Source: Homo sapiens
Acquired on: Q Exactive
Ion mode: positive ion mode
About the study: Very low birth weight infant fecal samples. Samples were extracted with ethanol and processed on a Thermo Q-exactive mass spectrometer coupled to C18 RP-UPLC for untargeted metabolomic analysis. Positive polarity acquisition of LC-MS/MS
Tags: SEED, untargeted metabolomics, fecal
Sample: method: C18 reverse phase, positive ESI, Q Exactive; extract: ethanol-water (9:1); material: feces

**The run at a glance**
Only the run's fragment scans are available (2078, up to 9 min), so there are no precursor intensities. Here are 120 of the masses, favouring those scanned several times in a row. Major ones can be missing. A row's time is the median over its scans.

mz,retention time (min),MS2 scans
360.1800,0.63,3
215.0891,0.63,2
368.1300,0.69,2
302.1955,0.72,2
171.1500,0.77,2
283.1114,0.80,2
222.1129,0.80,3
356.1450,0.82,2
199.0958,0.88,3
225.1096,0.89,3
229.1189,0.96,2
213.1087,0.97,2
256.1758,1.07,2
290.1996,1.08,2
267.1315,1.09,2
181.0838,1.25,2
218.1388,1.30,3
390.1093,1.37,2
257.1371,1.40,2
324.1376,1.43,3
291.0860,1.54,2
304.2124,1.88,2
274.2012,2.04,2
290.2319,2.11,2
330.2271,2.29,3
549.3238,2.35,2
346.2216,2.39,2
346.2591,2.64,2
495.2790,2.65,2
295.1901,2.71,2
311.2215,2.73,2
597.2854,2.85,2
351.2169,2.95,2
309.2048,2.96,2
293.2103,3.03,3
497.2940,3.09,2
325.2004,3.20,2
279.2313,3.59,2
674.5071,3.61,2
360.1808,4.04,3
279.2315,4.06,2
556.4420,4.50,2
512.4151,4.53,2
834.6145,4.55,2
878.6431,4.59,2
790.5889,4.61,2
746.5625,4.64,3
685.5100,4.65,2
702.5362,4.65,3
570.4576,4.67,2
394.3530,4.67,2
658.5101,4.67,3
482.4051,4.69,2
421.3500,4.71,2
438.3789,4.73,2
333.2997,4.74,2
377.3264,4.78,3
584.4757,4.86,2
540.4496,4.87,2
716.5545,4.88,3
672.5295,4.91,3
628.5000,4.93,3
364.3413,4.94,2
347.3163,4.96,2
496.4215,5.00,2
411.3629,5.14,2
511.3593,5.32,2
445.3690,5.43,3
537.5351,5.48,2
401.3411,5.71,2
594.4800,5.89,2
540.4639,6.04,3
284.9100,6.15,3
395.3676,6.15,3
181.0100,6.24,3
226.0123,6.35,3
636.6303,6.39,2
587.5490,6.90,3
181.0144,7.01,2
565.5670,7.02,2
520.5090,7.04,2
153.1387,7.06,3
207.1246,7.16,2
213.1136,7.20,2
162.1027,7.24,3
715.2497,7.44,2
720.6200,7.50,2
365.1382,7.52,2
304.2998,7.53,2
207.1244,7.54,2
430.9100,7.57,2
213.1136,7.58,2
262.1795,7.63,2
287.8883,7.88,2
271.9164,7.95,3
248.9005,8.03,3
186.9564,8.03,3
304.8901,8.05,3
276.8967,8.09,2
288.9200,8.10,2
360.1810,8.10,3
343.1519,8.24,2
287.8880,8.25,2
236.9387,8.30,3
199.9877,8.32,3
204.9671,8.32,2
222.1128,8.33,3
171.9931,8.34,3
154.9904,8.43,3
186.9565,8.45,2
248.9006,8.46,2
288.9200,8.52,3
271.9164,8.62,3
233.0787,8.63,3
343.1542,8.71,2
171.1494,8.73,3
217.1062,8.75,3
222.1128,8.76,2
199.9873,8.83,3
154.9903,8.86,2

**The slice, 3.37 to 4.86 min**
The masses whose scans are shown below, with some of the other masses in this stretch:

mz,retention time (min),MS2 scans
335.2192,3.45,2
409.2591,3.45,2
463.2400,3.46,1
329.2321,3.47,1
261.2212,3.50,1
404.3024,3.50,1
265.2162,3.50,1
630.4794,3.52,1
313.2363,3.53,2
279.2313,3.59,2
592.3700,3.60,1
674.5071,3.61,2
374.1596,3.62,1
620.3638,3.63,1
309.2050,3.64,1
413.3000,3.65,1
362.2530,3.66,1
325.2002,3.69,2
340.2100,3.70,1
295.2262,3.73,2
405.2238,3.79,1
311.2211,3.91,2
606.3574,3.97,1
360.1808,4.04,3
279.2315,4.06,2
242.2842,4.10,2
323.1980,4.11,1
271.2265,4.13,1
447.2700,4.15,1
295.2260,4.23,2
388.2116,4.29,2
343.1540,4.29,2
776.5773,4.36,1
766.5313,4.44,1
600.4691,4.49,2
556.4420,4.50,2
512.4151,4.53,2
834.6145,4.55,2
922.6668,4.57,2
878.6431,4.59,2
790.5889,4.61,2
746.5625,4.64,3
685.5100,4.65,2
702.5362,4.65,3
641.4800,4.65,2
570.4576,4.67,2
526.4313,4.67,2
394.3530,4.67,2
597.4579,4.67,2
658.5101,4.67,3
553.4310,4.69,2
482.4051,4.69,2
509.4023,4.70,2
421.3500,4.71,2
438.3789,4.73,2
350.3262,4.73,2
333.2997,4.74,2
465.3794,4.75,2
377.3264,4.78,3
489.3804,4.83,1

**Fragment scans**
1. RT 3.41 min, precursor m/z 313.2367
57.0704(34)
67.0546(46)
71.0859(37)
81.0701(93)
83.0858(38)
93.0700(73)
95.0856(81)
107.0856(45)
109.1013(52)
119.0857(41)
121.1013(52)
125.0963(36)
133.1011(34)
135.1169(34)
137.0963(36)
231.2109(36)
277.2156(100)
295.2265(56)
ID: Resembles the [M+H-H2O]+ spectrum of FA 18:2;O3 (m/z 311.2217); the precursor differs by +H2. Ion formula C18H33O4+. Reads as two more hydrogens (a reduced form). The scaffold is a hypothesis.
Peak formulas, by exact mass: 57.0704 C4H9+; 67.0546 C5H7+; 71.0859 C5H11+; 81.0701 C6H9+; 83.0858 C6H11+; 93.0700 C7H9+; 95.0856 C7H11+; 107.0856 C8H11+; 109.1013 C8H13+; 119.0857 C9H11+; 121.1013 C9H13+; 125.0963 C8H13O+; 133.1011 C10H13+; 135.1169 C10H15+; 137.0963 C9H13O+; 231.2109 C17H27+; 277.2156 C18H29O2+; 295.2265 C18H31O3+

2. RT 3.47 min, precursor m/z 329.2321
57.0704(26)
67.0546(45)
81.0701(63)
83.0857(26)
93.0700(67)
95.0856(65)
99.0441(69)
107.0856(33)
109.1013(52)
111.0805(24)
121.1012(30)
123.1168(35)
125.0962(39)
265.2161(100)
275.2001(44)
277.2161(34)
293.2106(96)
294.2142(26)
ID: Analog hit: 8-hydroxy-8-(3-octyloxiran-2-yl)octanoic acid | CCCCCCCCC1OC1C(O)CCCCCCC(=O)O | [M+H-H2O]+ | delta +31.9898 | +O2. Ion formula C18H33O5+. Treat the relationship as a lead only.
Peak formulas, by exact mass: 57.0704 C4H9+; 67.0546 C5H7+; 81.0701 C6H9+; 83.0857 C6H11+; 93.0700 C7H9+; 95.0856 C7H11+; 99.0441 C5H7O2+; 107.0856 C8H11+; 109.1013 C8H13+; 111.0805 C7H11O+; 121.1012 C9H13+; 123.1168 C9H15+; 125.0962 C8H13O+; 265.2161 C17H29O2+; 275.2001 C18H27O2+; 293.2106 C18H29O3+

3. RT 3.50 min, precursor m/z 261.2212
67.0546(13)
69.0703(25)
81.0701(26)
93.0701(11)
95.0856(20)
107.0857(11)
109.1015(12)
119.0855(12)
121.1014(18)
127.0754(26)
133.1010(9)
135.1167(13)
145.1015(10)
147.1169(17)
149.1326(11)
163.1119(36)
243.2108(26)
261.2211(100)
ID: Ion formula C18H29O+; adduct and structure open. Confidence 1.00.
Peak formulas, by exact mass: 67.0546 C5H7+; 69.0703 C5H9+; 81.0701 C6H9+; 93.0701 C7H9+; 95.0856 C7H11+; 107.0857 C8H11+; 109.1015 C8H13+; 119.0855 C9H11+; 121.1014 C9H13+; 133.1010 C10H13+; 135.1167 C10H15+; 145.1015 C11H13+; 147.1169 C11H15+; 149.1326 C11H17+; 163.1119 C11H15O+; 243.2108 C18H27+; 261.2211 C18H29O+ (precursor)

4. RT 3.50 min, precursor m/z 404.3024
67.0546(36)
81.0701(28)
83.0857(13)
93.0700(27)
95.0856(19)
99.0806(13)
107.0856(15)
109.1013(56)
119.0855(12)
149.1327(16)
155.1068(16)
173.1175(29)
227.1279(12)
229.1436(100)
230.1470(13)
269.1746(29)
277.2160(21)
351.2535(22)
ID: Likely formula C21H38O6 ([M+NH4]+, ion C21H42NO6+). Confidence 0.98.
Peak formulas, by exact mass: 67.0546 C5H7+; 81.0701 C6H9+; 83.0857 C6H11+; 93.0700 C7H9+; 95.0856 C7H11+; 99.0806 C6H11O+; 107.0856 C8H11+; 109.1013 C8H13+; 119.0855 C9H11+; 149.1327 C11H17+; 155.1068 C9H15O2+; 173.1175 C9H17O3+; 229.1436 C12H21O4+; 277.2160 C18H29O2+; 351.2535 C21H35O4+

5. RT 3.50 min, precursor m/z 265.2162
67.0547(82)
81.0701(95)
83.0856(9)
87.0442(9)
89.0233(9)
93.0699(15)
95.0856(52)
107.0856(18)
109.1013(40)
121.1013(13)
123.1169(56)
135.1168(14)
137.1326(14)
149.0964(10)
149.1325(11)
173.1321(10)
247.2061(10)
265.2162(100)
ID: Ion formula C17H29O2+; adduct and structure open. Confidence 1.00.
Peak formulas, by exact mass: 67.0547 C5H7+; 81.0701 C6H9+; 83.0856 C6H11+; 87.0442 C4H7O2+; 93.0699 C7H9+; 95.0856 C7H11+; 107.0856 C8H11+; 109.1013 C8H13+; 121.1013 C9H13+; 123.1169 C9H15+; 135.1168 C10H15+; 137.1326 C10H17+; 149.0964 C10H13O+; 149.1325 C11H17+; 247.2061 C17H27O+; 265.2162 C17H29O2+ (precursor)

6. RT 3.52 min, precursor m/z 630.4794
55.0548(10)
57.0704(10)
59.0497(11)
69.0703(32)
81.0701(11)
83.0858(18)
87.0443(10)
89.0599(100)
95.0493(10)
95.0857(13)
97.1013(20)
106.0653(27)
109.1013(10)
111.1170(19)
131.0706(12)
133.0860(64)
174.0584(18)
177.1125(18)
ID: Ion formula C31H68NO11+; adduct and structure open. Confidence 0.96.
Peak formulas, by exact mass: 55.0548 C4H7+; 57.0704 C4H9+; 59.0497 C3H7O+; 69.0703 C5H9+; 81.0701 C6H9+; 83.0858 C6H11+; 87.0443 C4H7O2+; 89.0599 C4H9O2+; 95.0493 C6H7O+; 95.0857 C7H11+; 97.1013 C7H13+; 109.1013 C8H13+; 111.1170 C8H15+; 131.0706 C6H11O3+; 133.0860 C6H13O3+; 177.1125 C8H17O4+

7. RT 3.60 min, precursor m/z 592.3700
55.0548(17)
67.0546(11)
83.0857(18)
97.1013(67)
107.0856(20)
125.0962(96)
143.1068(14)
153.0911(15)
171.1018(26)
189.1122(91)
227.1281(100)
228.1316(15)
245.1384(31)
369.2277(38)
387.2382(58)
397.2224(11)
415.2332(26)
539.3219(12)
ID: Likely formula C29H50O11 ([M+NH4]+, ion C29H54NO11+). Confidence 1.00.
Peak formulas, by exact mass: 55.0548 C4H7+; 67.0546 C5H7+; 83.0857 C6H11+; 97.1013 C7H13+; 107.0856 C8H11+; 125.0962 C8H13O+; 143.1068 C8H15O2+; 153.0911 C9H13O2+; 171.1018 C9H15O3+; 189.1122 C9H17O4+; 227.1281 C12H19O4+; 245.1384 C12H21O5+; 369.2277 C20H33O6+; 387.2382 C20H35O7+; 415.2332 C21H35O8+; 539.3219 C29H47O9+

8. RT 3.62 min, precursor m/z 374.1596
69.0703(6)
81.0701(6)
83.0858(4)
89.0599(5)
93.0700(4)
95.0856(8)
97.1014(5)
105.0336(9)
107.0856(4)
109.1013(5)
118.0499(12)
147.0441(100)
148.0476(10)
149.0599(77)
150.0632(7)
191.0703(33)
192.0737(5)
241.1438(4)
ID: Likely formula C20H20O6 ([M+NH4]+, ion C20H24NO6+). Confidence 0.98.
Peak formulas, by exact mass: 69.0703 C5H9+; 81.0701 C6H9+; 83.0858 C6H11+; 89.0599 C4H9O2+; 95.0856 C7H11+; 97.1014 C7H13+; 105.0336 C7H5O+; 107.0856 C8H11+; 109.1013 C8H13+; 147.0441 C9H7O2+; 149.0599 C9H9O2+; 191.0703 C11H11O3+

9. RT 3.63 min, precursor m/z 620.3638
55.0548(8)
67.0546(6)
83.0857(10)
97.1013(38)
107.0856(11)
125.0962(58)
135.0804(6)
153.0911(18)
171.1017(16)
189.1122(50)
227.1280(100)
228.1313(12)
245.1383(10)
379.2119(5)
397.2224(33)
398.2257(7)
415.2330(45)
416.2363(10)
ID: Best ion formula, uncertain: C30H54NO12+.
Peak formulas, by exact mass: 55.0548 C4H7+; 67.0546 C5H7+; 83.0857 C6H11+; 97.1013 C7H13+; 107.0856 C8H11+; 125.0962 C8H13O+; 135.0804 C9H11O+; 153.0911 C9H13O2+; 171.1017 C9H15O3+; 189.1122 C9H17O4+; 227.1280 C12H19O4+; 245.1383 C12H21O5+; 397.2224 C21H33O7+; 415.2330 C21H35O8+

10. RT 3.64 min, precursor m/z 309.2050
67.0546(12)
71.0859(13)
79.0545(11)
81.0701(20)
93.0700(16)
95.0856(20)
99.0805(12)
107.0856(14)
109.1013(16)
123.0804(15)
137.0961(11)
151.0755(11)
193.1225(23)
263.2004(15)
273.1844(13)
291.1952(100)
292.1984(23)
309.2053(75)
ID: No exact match. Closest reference: FA 18:2;O3 ([M+H-2H2O]+ 293.2111), shifted by +15.9949 (+O). Ion formula C18H29O4+. The link is tentative.
Peak formulas, by exact mass: 67.0546 C5H7+; 79.0545 C6H7+; 81.0701 C6H9+; 93.0700 C7H9+; 95.0856 C7H11+; 99.0805 C6H11O+; 107.0856 C8H11+; 109.1013 C8H13+; 123.0804 C8H11O+; 137.0961 C9H13O+; 151.0755 C9H11O2+; 263.2004 C17H27O2+; 273.1844 C18H25O2+; 291.1952 C18H27O3+; 309.2053 C18H29O4+ (precursor)

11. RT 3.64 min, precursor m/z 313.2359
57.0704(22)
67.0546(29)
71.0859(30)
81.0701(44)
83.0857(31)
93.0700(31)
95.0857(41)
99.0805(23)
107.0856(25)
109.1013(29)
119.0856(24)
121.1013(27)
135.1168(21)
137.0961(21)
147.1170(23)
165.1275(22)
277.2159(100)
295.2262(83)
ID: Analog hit: FA 18:2;O3 | [M+H-H2O]+ | delta +2.0157 | +H2. That gives C18H33O4+. Probably two more hydrogens (a reduced form); the site is not known. The scaffold is a hypothesis.
Peak formulas, by exact mass: 57.0704 C4H9+; 67.0546 C5H7+; 71.0859 C5H11+; 81.0701 C6H9+; 83.0857 C6H11+; 93.0700 C7H9+; 95.0857 C7H11+; 99.0805 C6H11O+; 107.0856 C8H11+; 109.1013 C8H13+; 119.0856 C9H11+; 121.1013 C9H13+; 135.1168 C10H15+; 137.0961 C9H13O+; 147.1170 C11H15+; 165.1275 C11H17O+; 277.2159 C18H29O2+; 295.2262 C18H31O3+

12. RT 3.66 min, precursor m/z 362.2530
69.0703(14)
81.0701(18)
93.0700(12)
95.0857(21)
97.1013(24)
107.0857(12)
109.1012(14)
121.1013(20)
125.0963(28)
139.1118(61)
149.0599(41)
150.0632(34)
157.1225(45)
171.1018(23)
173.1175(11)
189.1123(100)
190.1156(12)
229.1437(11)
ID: Likely formula C18H32O6 ([M+NH4]+, ion C18H36NO6+). Confidence 0.93.
Peak formulas, by exact mass: 69.0703 C5H9+; 81.0701 C6H9+; 93.0700 C7H9+; 95.0857 C7H11+; 97.1013 C7H13+; 107.0857 C8H11+; 109.1012 C8H13+; 121.1013 C9H13+; 125.0963 C8H13O+; 139.1118 C9H15O+; 149.0599 C9H9O2+; 157.1225 C9H17O2+; 171.1018 C9H15O3+; 173.1175 C9H17O3+; 189.1123 C9H17O4+; 229.1437 C12H21O4+

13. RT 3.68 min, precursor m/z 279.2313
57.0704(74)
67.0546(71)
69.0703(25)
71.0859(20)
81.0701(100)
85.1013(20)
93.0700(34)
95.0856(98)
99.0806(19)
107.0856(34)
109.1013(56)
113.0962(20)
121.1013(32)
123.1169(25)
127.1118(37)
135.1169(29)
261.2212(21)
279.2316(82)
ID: Ion formula C18H31O2+; adduct and structure open. Confidence 1.00. Class: Fatty Acyls.
Peak formulas, by exact mass: 57.0704 C4H9+; 67.0546 C5H7+; 69.0703 C5H9+; 71.0859 C5H11+; 81.0701 C6H9+; 85.1013 C6H13+; 93.0700 C7H9+; 95.0856 C7H11+; 99.0806 C6H11O+; 107.0856 C8H11+; 109.1013 C8H13+; 113.0962 C7H13O+; 121.1013 C9H13+; 123.1169 C9H15+; 127.1118 C8H15O+; 135.1169 C10H15+; 261.2212 C18H29O+; 279.2316 C18H31O2+ (precursor)

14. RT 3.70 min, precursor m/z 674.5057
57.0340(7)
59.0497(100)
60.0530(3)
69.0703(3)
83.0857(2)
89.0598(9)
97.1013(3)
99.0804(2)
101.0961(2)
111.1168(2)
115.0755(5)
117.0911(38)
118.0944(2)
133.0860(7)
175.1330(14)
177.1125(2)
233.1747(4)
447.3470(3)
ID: C33H68O12, seen as [M+NH4]+; assigned to PPG (11), CC(O)COC(C)COC(C)COC(C)COC(C)COC(C)COC(C)COC(C)COC(C)COC(C)COC(C)CO. Confidence 0.93. Class: Organooxygen compounds.
Candidates for C33H68O12 [M+NH4]+, with the chance of each: PPG (11), CC(O)COC(C)COC(C)COC(C)COC(C)COC(C)COC(C)COC(C)COC(C)COC(C)COC(C)CO (93%); something else (7%)
Peak formulas, by exact mass: 57.0340 C3H5O+; 59.0497 C3H7O+; 89.0598 C4H9O2+ from *COC(C)CO; 115.0755 C6H11O2+; 117.0911 C6H13O2+; 133.0860 C6H13O3+; 175.1330 C9H19O3+

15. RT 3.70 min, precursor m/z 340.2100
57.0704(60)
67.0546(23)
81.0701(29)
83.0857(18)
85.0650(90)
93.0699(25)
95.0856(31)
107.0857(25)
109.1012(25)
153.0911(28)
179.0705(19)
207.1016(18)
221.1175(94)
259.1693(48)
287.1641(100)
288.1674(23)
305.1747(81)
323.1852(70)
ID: Likely formula C18H26O5 ([M+NH4]+, ion C18H30NO5+). Confidence 0.98.
Peak formulas, by exact mass: 57.0704 C4H9+; 67.0546 C5H7+; 81.0701 C6H9+; 83.0857 C6H11+; 85.0650 C5H9O+; 93.0699 C7H9+; 95.0856 C7H11+; 107.0857 C8H11+; 109.1012 C8H13+; 153.0911 C9H13O2+; 179.0705 C10H11O3+; 207.1016 C12H15O3+; 221.1175 C13H17O3+; 259.1693 C17H23O2+; 287.1641 C18H23O3+; 305.1747 C18H25O4+; 323.1852 C18H27O5+

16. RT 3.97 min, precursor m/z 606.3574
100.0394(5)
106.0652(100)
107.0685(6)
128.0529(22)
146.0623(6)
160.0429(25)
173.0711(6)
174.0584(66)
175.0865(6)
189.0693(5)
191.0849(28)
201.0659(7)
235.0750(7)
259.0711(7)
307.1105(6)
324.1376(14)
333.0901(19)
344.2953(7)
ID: Formula candidates: C32H52N3O6S+, score 0.08. Small ions: 106.0652 C7H8N+.

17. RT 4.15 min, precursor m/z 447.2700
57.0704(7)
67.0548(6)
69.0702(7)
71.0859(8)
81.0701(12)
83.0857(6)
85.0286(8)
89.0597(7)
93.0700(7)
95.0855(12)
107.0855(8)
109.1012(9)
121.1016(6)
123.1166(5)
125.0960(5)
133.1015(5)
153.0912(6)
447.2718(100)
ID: Best ion formula, uncertain: C24H40NaO6+. Another ion of the same compound would help confirm this. Confidence 0.61.
Peak formulas, by exact mass: 57.0704 C4H9+; 67.0548 C5H7+; 69.0702 C5H9+; 71.0859 C5H11+; 81.0701 C6H9+; 83.0857 C6H11+; 85.0286 C4H5O2+; 93.0700 C7H9+; 95.0855 C7H11+; 107.0855 C8H11+; 109.1012 C8H13+; 121.1016 C9H13+; 123.1166 C9H15+; 125.0960 C8H13O+; 133.1015 C10H13+; 153.0912 C9H13O2+; 447.2718 C24H40NaO6+ (precursor)

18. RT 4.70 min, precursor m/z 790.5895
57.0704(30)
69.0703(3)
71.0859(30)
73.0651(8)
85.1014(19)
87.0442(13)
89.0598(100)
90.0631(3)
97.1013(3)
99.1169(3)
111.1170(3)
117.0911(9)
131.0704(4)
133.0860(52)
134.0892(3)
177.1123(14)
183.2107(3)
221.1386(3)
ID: Likely formula C39H80O14 ([M+NH4]+, ion C39H84NO14+). Confidence 0.90.
Candidates for C39H80O14 [M+NH4]+, with the chance of each: CCCCCCCCCCCCCOCCOCCOCCOCCOCCOCCOCCOCCOCCOCCOCCOCCOCCO (26%); CC(C)CCCCCCCCCCOCCOCCOCCOCCOCCOCCOCCOCCOCCOCCOCCOCCOCCO (5%); something else (69%)
Peak formulas, by exact mass: 57.0704 C4H9+; 71.0859 C5H11+; 73.0651 C4H9O+; 85.1014 C6H13+; 87.0442 C4H7O2+; 89.0598 C4H9O2+; 117.0911 C6H13O2+; 133.0860 C6H13O3+; 177.1123 C8H17O4+

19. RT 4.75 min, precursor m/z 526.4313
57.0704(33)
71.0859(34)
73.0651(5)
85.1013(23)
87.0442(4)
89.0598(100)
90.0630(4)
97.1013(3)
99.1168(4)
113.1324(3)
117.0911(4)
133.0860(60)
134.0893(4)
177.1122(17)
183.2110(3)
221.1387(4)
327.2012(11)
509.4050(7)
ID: [M+NH4]+ of C27H56O8; a weak lead is CCCCCCCCCCCCCOCCOCCOCCOCCOCCOCCOCCO or something close to it. Confidence 0.69. Class: Organooxygen compounds.
Peak formulas, by exact mass: 57.0704 C4H9+; 71.0859 C5H11+; 73.0651 C4H9O+; 85.1013 C6H13+; 117.0911 C6H13O2+; 327.2012 C14H31O8+; 509.4050 C27H57O8+

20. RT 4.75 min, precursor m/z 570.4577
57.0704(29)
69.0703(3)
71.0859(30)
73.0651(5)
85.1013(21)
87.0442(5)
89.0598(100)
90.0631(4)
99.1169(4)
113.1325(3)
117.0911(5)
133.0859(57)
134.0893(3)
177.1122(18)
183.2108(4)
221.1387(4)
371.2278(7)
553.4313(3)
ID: [M+NH4]+ of C29H60O9; a weak lead is CCCCCCCCCCCCCOCCOCCOCCOCCOCCOCCOCCOCCO or something close to it. Confidence 0.52. Class: Organooxygen compounds.
Candidates for C29H60O9 [M+NH4]+, with the chance of each: CCCCCCCCCCCCCOCCOCCOCCOCCOCCOCCOCCOCCO (41%); CC(C)CCCCCCCCCCOCCOCCOCCOCCOCCOCCOCCOCCO (10%); something else (49%)
Peak formulas, by exact mass: 57.0704 C4H9+; 71.0859 C5H11+; 73.0651 C4H9O+; 85.1013 C6H13+; 87.0442 C4H7O2+; 89.0598 C4H9O2+; 117.0911 C6H13O2+; 133.0859 C6H13O3+; 177.1122 C8H17O4+; 371.2278 C16H35O9+

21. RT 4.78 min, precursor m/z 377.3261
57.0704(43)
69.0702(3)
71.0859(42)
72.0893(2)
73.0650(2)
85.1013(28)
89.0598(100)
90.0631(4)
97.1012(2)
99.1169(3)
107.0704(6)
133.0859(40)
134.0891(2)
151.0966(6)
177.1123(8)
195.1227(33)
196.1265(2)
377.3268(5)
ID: [M+H]+ of C21H44O5; a weak lead is 2-[2-[2-(2-tridecoxyethoxy)ethoxy]ethoxy]ethanol, CCCCCCCCCCCCCOCCOCCOCCOCCO or something close to it. Confidence 0.58.
Peak formulas, by exact mass: 57.0704 C4H9+; 71.0859 C5H11+; 85.1013 C6H13+; 107.0704 C4H11O3+; 151.0966 C6H15O4+; 195.1227 C8H19O5+; 377.3268 C21H45O5+ (precursor)

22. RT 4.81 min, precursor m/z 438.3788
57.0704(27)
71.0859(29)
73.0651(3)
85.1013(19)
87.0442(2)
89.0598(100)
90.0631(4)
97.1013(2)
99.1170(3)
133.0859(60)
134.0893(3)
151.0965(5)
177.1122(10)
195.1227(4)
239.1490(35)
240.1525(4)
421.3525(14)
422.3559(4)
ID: Likely formula C23H48O6 ([M+NH4]+, ion C23H52NO6+). Confidence 0.90. Class: Organooxygen compounds.
Peak formulas, by exact mass: 57.0704 C4H9+; 71.0859 C5H11+; 85.1013 C6H13+; 151.0965 C6H15O4+; 239.1490 C10H23O6+; 421.3525 C23H49O6+

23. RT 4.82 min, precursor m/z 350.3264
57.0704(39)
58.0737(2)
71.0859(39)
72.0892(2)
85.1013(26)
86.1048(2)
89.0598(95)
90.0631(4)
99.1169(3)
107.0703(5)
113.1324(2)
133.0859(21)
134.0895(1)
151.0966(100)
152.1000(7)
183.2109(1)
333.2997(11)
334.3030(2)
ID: [M+NH4]+ of C19H40O4; a weak lead is 2-[2-(2-tridecoxyethoxy)ethoxy]ethanol, CCCCCCCCCCCCCOCCOCCOCCO or something close to it. Confidence 0.59. Class: Organooxygen compounds.
Peak formulas, by exact mass: 57.0704 C4H9+; 71.0859 C5H11+; 85.1013 C6H13+; 107.0703 C4H11O3+; 151.0966 C6H15O4+; 333.2997 C19H41O4+

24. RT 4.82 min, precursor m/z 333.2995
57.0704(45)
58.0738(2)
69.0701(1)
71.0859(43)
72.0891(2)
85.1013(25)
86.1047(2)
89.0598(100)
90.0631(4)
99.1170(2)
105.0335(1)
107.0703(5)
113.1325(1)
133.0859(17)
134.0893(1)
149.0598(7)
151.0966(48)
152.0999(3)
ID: Appears at about the same time as scan 23, and the two masses fit one molecule, C19H40O4, as [M+NH4]+ there and [M+H]+ here. [M+H]+ of C19H40O4; a weak lead is 2-[2-(2-tridecoxyethoxy)ethoxy]ethanol, CCCCCCCCCCCCCOCCOCCOCCO or something close to it. Confidence 0.65. Class: Organooxygen compounds.
Peak formulas, by exact mass: 57.0704 C4H9+; 71.0859 C5H11+; 85.1013 C6H13+; 107.0703 C4H11O3+; 151.0966 C6H15O4+

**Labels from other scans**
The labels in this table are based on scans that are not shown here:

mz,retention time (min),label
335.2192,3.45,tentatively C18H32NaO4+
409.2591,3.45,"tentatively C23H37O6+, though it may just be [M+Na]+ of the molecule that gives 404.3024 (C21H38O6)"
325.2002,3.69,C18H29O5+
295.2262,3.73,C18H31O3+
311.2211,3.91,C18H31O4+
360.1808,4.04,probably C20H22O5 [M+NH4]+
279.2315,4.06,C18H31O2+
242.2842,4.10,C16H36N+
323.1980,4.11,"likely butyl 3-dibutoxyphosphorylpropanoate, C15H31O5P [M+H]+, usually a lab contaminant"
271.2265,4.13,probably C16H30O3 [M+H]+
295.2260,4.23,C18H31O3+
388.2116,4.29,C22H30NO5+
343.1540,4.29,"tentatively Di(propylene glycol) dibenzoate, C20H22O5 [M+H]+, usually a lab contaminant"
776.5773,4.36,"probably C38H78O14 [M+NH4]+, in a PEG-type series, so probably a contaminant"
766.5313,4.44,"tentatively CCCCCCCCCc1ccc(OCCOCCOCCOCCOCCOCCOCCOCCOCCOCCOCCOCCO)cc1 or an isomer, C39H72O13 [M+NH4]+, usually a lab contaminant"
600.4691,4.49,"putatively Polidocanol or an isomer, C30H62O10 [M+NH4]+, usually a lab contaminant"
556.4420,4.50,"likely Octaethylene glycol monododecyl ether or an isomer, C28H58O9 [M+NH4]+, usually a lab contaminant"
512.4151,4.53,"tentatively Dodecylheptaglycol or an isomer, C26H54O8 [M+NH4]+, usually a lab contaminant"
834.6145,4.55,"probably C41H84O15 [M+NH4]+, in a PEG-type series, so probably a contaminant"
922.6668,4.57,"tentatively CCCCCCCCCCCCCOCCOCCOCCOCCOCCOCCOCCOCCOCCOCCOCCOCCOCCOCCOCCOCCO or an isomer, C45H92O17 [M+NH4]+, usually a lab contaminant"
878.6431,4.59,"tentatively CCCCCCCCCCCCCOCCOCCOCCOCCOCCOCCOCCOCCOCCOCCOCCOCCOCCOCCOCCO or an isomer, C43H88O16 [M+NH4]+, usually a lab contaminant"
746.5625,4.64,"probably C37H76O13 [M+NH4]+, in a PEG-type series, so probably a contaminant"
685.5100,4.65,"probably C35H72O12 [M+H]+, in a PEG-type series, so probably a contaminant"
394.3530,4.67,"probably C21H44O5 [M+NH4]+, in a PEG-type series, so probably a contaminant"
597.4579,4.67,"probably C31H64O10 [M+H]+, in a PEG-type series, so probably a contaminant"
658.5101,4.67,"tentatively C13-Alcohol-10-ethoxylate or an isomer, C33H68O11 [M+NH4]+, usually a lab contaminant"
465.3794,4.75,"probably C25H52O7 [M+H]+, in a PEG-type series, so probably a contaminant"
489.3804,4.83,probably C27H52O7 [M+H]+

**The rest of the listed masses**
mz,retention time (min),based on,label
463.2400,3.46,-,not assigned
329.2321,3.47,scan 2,C18H33O5+
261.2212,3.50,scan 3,C18H29O+
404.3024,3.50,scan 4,probably C21H38O6 [M+NH4]+
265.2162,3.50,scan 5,C17H29O2+
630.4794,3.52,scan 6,"C31H68NO11+, in a PEG-type series, so probably a contaminant"
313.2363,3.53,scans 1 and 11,C18H33O4+
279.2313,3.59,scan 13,C18H31O2+
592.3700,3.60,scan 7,probably C29H50O11 [M+NH4]+
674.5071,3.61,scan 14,"PPG (11), C33H68O12 [M+NH4]+, usually a lab contaminant"
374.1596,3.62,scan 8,probably C20H20O6 [M+NH4]+
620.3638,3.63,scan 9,tentatively C30H54NO12+
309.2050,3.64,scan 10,C18H29O4+
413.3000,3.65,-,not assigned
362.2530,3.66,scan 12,probably C18H32O6 [M+NH4]+
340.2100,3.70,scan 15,probably C18H26O5 [M+NH4]+
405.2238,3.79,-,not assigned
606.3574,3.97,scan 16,not assigned
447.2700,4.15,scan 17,tentatively C24H40NaO6+
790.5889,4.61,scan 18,"probably C39H80O14 [M+NH4]+, in a PEG-type series, so probably a contaminant"
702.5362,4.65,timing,"probably [M+NH4]+ of the molecule that gives 685.5100 (C35H72O12), in a PEG-type series, so probably a contaminant"
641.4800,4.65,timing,"probably [M+H]+ of the molecule that gives 658.5101 (tentatively C13-Alcohol-10-ethoxylate or an isomer), usually a lab contaminant"
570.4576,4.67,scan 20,"tentatively CCCCCCCCCCCCCOCCOCCOCCOCCOCCOCCOCCOCCO or an isomer, C29H60O9 [M+NH4]+, usually a lab contaminant"
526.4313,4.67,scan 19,"tentatively CCCCCCCCCCCCCOCCOCCOCCOCCOCCOCCOCCO or an isomer, C27H56O8 [M+NH4]+, usually a lab contaminant"
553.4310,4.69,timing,"probably [M+H]+ of the molecule that gives 570.4576 (tentatively CCCCCCCCCCCCCOCCOCCOCCOCCOCCOCCOCCOCCO or an isomer), usually a lab contaminant"
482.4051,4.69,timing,"probably [M+NH4]+ of the molecule that gives 465.3794 (C25H52O7), in a PEG-type series, so probably a contaminant"
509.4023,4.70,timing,"probably [M+H]+ of the molecule that gives 526.4313 (tentatively CCCCCCCCCCCCCOCCOCCOCCOCCOCCOCCOCCO or an isomer), usually a lab contaminant"
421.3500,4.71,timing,"probably [M+H]+ of the molecule that gives 438.3789 (C23H48O6), in a PEG-type series, so probably a contaminant"
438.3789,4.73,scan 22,"probably C23H48O6 [M+NH4]+, in a PEG-type series, so probably a contaminant"
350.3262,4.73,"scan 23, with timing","probably [M+NH4]+ of the molecule that gives 333.2997 (tentatively 2-[2-(2-tridecoxyethoxy)ethoxy]ethanol or an isomer), usually a lab contaminant"
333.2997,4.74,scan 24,"tentatively 2-[2-(2-tridecoxyethoxy)ethoxy]ethanol or an isomer, C19H40O4 [M+H]+, usually a lab contaminant"
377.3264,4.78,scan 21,"tentatively 2-[2-[2-(2-tridecoxyethoxy)ethoxy]ethoxy]ethanol or an isomer, C21H44O5 [M+H]+, usually a lab contaminant"

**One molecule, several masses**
- At 4.65 min, 2 masses probably come from one molecule, C35H72O12, in a PEG-type series, so probably a contaminant: 685.5100 [M+H]+ and 702.5362 [M+NH4]+.
- At 4.67 min, 2 masses probably come from one molecule, tentatively CCCCCCCCCCCCCOCCOCCOCCOCCOCCOCCOCCOCCO or an isomer (C29H60O9), usually a lab contaminant: 570.4576 [M+NH4]+ and 553.4310 [M+H]+.
- At 4.67 min, 2 masses probably come from one molecule, tentatively CCCCCCCCCCCCCOCCOCCOCCOCCOCCOCCOCCO or an isomer (C27H56O8), usually a lab contaminant: 526.4313 [M+NH4]+ and 509.4023 [M+H]+.
- At 4.67 min, 2 masses probably come from one molecule, tentatively C13-Alcohol-10-ethoxylate or an isomer (C33H68O11), usually a lab contaminant: 658.5101 [M+NH4]+ and 641.4800 [M+H]+.
- At 4.73 min, 2 masses probably come from one molecule, C23H48O6, in a PEG-type series, so probably a contaminant: 438.3789 [M+NH4]+ and 421.3500 [M+H]+.
- At 4.74 min, 2 masses probably come from one molecule, tentatively 2-[2-(2-tridecoxyethoxy)ethoxy]ethanol or an isomer (C19H40O4), usually a lab contaminant: 333.2997 [M+H]+ and 350.3262 [M+NH4]+.
- At 4.75 min, 2 masses probably come from one molecule, C25H52O7, in a PEG-type series, so probably a contaminant: 465.3794 [M+H]+ and 482.4051 [M+NH4]+.